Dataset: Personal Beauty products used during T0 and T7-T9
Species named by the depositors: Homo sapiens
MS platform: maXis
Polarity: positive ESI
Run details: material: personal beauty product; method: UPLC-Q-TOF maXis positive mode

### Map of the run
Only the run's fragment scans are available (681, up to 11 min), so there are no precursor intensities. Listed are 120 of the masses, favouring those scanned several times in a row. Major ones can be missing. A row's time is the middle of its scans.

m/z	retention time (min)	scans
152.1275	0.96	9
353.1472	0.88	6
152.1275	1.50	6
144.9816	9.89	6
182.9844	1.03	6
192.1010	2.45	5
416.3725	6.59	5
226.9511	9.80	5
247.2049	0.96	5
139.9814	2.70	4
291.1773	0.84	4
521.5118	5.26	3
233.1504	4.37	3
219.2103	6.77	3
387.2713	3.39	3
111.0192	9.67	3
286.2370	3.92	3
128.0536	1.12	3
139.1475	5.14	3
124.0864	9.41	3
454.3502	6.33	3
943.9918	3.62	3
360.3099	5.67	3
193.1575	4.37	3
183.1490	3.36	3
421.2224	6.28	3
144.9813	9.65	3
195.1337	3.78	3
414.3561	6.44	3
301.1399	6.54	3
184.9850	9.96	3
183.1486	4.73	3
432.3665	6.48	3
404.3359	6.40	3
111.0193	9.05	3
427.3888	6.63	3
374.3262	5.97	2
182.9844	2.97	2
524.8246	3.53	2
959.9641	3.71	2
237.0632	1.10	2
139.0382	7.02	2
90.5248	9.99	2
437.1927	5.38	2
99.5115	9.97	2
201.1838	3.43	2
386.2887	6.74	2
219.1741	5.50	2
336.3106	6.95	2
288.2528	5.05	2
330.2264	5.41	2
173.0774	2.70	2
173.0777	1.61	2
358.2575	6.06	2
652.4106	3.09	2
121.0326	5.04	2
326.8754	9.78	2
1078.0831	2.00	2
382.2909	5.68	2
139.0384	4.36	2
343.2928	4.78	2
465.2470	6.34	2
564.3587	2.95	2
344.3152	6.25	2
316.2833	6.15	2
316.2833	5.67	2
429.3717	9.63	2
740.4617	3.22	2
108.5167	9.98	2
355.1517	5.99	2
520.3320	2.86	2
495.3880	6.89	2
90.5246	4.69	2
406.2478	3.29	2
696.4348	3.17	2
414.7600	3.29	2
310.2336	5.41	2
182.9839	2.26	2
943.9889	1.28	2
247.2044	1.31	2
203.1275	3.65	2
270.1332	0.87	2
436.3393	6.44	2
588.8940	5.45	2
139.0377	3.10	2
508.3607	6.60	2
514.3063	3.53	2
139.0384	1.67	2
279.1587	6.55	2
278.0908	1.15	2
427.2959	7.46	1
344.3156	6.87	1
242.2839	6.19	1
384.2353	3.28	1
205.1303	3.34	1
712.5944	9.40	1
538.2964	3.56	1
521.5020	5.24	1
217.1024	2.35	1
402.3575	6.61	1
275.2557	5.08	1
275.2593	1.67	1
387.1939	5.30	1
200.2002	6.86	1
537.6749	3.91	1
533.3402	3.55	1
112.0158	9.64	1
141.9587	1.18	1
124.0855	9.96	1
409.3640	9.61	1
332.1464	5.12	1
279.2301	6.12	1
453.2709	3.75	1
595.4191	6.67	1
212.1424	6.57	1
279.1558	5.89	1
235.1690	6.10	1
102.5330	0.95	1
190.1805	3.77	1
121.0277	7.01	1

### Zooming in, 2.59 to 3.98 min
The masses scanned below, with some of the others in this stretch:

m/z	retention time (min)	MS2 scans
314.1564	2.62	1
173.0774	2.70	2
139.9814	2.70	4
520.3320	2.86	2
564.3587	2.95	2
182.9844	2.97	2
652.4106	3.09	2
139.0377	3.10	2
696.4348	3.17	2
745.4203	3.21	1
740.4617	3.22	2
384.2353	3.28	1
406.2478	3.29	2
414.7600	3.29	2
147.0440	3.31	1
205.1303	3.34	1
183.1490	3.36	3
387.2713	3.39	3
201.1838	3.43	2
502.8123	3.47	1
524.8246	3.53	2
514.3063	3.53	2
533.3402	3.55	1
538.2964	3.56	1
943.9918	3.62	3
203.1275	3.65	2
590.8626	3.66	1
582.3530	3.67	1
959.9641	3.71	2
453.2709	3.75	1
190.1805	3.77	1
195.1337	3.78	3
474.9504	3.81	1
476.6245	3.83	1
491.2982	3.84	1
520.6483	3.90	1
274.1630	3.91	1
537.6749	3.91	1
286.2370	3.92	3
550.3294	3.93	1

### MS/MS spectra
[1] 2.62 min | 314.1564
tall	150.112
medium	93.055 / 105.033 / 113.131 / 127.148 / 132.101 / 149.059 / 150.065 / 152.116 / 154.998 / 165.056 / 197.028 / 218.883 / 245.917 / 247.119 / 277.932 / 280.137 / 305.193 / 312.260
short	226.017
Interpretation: Small ions: 150.112 C6H16NO3+, 127.148 C9H19+, 113.131 C8H17+, 93.055 C3H9O3+.

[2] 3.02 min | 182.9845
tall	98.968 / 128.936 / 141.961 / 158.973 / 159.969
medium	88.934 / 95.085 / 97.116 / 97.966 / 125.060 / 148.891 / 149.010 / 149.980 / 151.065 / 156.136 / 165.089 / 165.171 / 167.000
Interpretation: Likely inorganic or metal-containing ion. A better scan would help confirm this.

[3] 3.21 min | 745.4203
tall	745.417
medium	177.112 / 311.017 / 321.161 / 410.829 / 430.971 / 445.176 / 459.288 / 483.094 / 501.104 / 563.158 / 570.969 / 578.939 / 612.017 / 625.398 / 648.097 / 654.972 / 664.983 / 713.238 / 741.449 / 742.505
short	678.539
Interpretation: Ion formula probably C32H66NaO17+. This ion alone may not settle the call.

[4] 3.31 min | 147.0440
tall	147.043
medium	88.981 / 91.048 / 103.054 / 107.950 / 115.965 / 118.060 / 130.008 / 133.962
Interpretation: Ion formula probably C9H7O2+.

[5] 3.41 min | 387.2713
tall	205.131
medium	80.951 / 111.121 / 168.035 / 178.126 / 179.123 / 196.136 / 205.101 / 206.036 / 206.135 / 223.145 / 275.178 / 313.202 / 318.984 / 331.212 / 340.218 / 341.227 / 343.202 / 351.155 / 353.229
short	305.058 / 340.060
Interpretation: Composition C20H36N4NaO2+; not identified further. A better scan would help confirm this.
Peak formulas, by exact mass:
331.212: C16H28N4NaO2+ (loss of C4H8)
313.202: C16H26N4NaO+ (loss of C4H10O)
205.131: C10H18N2NaO+ (loss of C10H18N2O)
205.101: C16H13+

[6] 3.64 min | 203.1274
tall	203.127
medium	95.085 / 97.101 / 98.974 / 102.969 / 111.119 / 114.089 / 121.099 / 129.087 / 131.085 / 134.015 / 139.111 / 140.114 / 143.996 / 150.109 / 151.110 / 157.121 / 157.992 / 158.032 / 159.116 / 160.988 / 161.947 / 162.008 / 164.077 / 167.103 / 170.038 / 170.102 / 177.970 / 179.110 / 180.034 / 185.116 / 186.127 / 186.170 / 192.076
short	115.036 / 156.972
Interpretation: Ion formula probably C10H19O4+.

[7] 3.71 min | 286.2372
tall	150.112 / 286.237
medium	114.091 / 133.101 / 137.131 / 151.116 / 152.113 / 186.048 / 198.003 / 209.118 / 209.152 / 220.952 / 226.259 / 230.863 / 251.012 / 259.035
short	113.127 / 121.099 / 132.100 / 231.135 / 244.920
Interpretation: Ion formula probably C16H32NO3+.
Peak formulas, by exact mass:
286.237: C16H32NO3+ (precursor)
209.152: C13H21O2+
150.112: C6H16NO3+ (loss of C10H16)
137.131: C10H17+ (loss of C6H15NO3)
133.101: C10H13+
114.091: C6H12NO+ (loss of C10H20O2)

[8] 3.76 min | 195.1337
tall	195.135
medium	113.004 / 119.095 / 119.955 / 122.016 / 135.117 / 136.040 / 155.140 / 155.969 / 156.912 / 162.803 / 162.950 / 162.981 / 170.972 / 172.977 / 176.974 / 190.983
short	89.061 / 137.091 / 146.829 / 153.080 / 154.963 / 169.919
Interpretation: Composition C10H20NaO2+; not identified further. This ion alone may not settle the call.

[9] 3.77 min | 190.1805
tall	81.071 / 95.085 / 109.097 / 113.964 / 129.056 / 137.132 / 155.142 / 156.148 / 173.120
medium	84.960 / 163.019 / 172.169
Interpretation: Composition C10H24NO2+; not identified further.

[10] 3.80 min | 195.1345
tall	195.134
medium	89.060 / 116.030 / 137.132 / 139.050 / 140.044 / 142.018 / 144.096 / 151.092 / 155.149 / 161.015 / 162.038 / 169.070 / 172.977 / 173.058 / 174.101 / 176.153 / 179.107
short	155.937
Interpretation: Ion formula probably C10H20NaO2+. This ion alone may not settle the call.

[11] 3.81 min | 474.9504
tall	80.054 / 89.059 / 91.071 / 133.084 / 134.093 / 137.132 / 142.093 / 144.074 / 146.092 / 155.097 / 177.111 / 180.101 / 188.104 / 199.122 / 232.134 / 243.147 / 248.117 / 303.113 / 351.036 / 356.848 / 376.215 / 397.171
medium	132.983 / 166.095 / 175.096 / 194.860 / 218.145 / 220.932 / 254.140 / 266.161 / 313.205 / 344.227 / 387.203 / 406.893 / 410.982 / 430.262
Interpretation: Small ions: 137.132 C10H17+, 89.059 C4H9O2+.

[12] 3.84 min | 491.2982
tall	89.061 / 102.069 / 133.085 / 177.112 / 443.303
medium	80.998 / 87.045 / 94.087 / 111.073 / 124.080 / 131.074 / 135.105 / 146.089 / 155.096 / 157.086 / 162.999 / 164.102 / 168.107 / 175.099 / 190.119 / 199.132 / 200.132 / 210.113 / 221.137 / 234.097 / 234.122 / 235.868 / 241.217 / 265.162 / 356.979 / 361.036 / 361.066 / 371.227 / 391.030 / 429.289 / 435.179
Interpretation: Small ions: 89.061 C4H9O2+, 87.045 C4H7O2+.

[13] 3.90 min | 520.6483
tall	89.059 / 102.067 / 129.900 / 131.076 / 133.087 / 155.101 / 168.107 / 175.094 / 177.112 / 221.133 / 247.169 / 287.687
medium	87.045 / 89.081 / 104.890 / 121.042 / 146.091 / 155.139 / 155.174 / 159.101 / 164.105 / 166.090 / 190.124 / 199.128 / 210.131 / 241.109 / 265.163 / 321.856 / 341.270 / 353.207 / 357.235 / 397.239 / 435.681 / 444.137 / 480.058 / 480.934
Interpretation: Small ions: 89.059 C4H9O2+, 87.045 C4H7O2+.

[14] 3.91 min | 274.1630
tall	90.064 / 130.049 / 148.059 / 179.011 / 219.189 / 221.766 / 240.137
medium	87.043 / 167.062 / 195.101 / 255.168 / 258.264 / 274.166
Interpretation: Ion C13H24NO5+, likely [M+H]+ of C13H23NO5; structure open. A better scan would help confirm this.
Peak formulas, by exact mass:
274.166: C13H24NO5+ (precursor)
195.101: C11H15O3+
148.059: C5H10NO4+ (loss of C8H14O)
130.049: C5H8NO3+ (loss of C8H16O2)
87.043: C4H7O2+ (loss of C9H17NO3)
Chance of each structure for C13H23NO5 [M+H]+:
Glu-C8:0, CCCCCCCC(=O)NC(CCC(=O)O)C(=O)O, p=0.31
2-(4-methylheptanoylamino)pentanedioic acid, CCCC(C)CCC(=O)NC(CCC(=O)O)C(=O)O, p=0.16
2-(3,4,4-trimethylpentanoylamino)pentanedioic acid, CC(CC(=O)NC(CCC(=O)O)C(=O)O)C(C)(C)C, p=0.05
something else, p=0.48

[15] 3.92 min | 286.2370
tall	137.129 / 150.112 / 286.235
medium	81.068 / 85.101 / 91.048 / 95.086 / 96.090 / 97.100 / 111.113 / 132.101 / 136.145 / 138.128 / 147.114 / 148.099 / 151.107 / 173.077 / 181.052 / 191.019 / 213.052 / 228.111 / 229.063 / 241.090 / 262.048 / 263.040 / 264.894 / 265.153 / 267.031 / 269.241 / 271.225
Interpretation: Ion formula probably C16H32NO3+.

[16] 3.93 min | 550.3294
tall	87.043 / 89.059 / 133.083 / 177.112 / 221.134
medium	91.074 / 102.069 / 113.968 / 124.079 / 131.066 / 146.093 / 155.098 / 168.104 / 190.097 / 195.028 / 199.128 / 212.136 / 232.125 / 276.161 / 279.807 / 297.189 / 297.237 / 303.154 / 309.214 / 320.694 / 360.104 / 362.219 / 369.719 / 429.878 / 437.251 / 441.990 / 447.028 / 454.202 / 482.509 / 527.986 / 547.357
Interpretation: Small ions: 91.074 C4H11O2+, 89.059 C4H9O2+, 87.043 C4H7O2+.

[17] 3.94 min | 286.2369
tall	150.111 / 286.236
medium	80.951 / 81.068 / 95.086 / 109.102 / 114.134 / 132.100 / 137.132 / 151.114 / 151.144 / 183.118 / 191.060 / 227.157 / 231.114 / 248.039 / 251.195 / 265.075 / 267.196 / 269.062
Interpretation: Ion formula probably C16H32NO3+. The call may need more than this one scan.
Peak formulas, by exact mass:
286.236: C16H32NO3+ (precursor)
150.111: C6H16NO3+ (loss of C10H16)
137.132: C10H17+ (loss of C6H15NO3)
109.102: C8H13+ (loss of C8H19NO3)
95.086: C7H11+ (loss of C9H21NO3)

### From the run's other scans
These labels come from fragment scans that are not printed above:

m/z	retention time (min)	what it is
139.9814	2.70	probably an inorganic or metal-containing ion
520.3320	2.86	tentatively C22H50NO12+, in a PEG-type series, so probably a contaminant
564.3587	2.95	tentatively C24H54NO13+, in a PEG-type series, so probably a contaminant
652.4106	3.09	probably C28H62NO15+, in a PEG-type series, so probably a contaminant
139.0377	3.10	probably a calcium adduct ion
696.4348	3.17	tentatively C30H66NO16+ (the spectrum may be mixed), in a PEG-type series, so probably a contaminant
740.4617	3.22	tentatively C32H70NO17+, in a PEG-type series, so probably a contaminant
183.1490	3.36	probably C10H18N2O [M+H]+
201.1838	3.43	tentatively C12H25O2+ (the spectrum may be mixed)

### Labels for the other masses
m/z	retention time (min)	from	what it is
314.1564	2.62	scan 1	unknown
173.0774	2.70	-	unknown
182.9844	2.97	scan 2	probably an inorganic or metal-containing ion
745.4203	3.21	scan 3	tentatively C32H66NaO17+
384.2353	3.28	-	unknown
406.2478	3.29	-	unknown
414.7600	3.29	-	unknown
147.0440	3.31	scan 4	tentatively C9H7O2+
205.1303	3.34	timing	probably [M+Na]+ of the molecule that gives 183.1490 (C10H18N2O)
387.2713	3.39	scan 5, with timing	probably [2M+Na]+ of the molecule that gives 183.1490 (C10H18N2O)
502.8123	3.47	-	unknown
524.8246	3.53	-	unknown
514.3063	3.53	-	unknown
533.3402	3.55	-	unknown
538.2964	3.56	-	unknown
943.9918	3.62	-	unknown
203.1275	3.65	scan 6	tentatively C10H19O4+
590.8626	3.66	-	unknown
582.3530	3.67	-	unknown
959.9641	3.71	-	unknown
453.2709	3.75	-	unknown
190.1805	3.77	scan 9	probably C10H24NO2+
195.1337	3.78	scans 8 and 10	probably C10H20NaO2+
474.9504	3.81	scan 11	unknown
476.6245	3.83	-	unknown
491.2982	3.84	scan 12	unknown
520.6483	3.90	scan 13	unknown
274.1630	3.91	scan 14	probably C13H23NO5 [M+H]+
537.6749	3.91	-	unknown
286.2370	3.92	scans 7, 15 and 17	tentatively C16H32NO3+
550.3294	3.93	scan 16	unknown

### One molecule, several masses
- At 3.36 min, 3 masses probably come from one molecule, C10H18N2O: 183.1490 [M+H]+, 205.1303 [M+Na]+ and 387.2713 [2M+Na]+.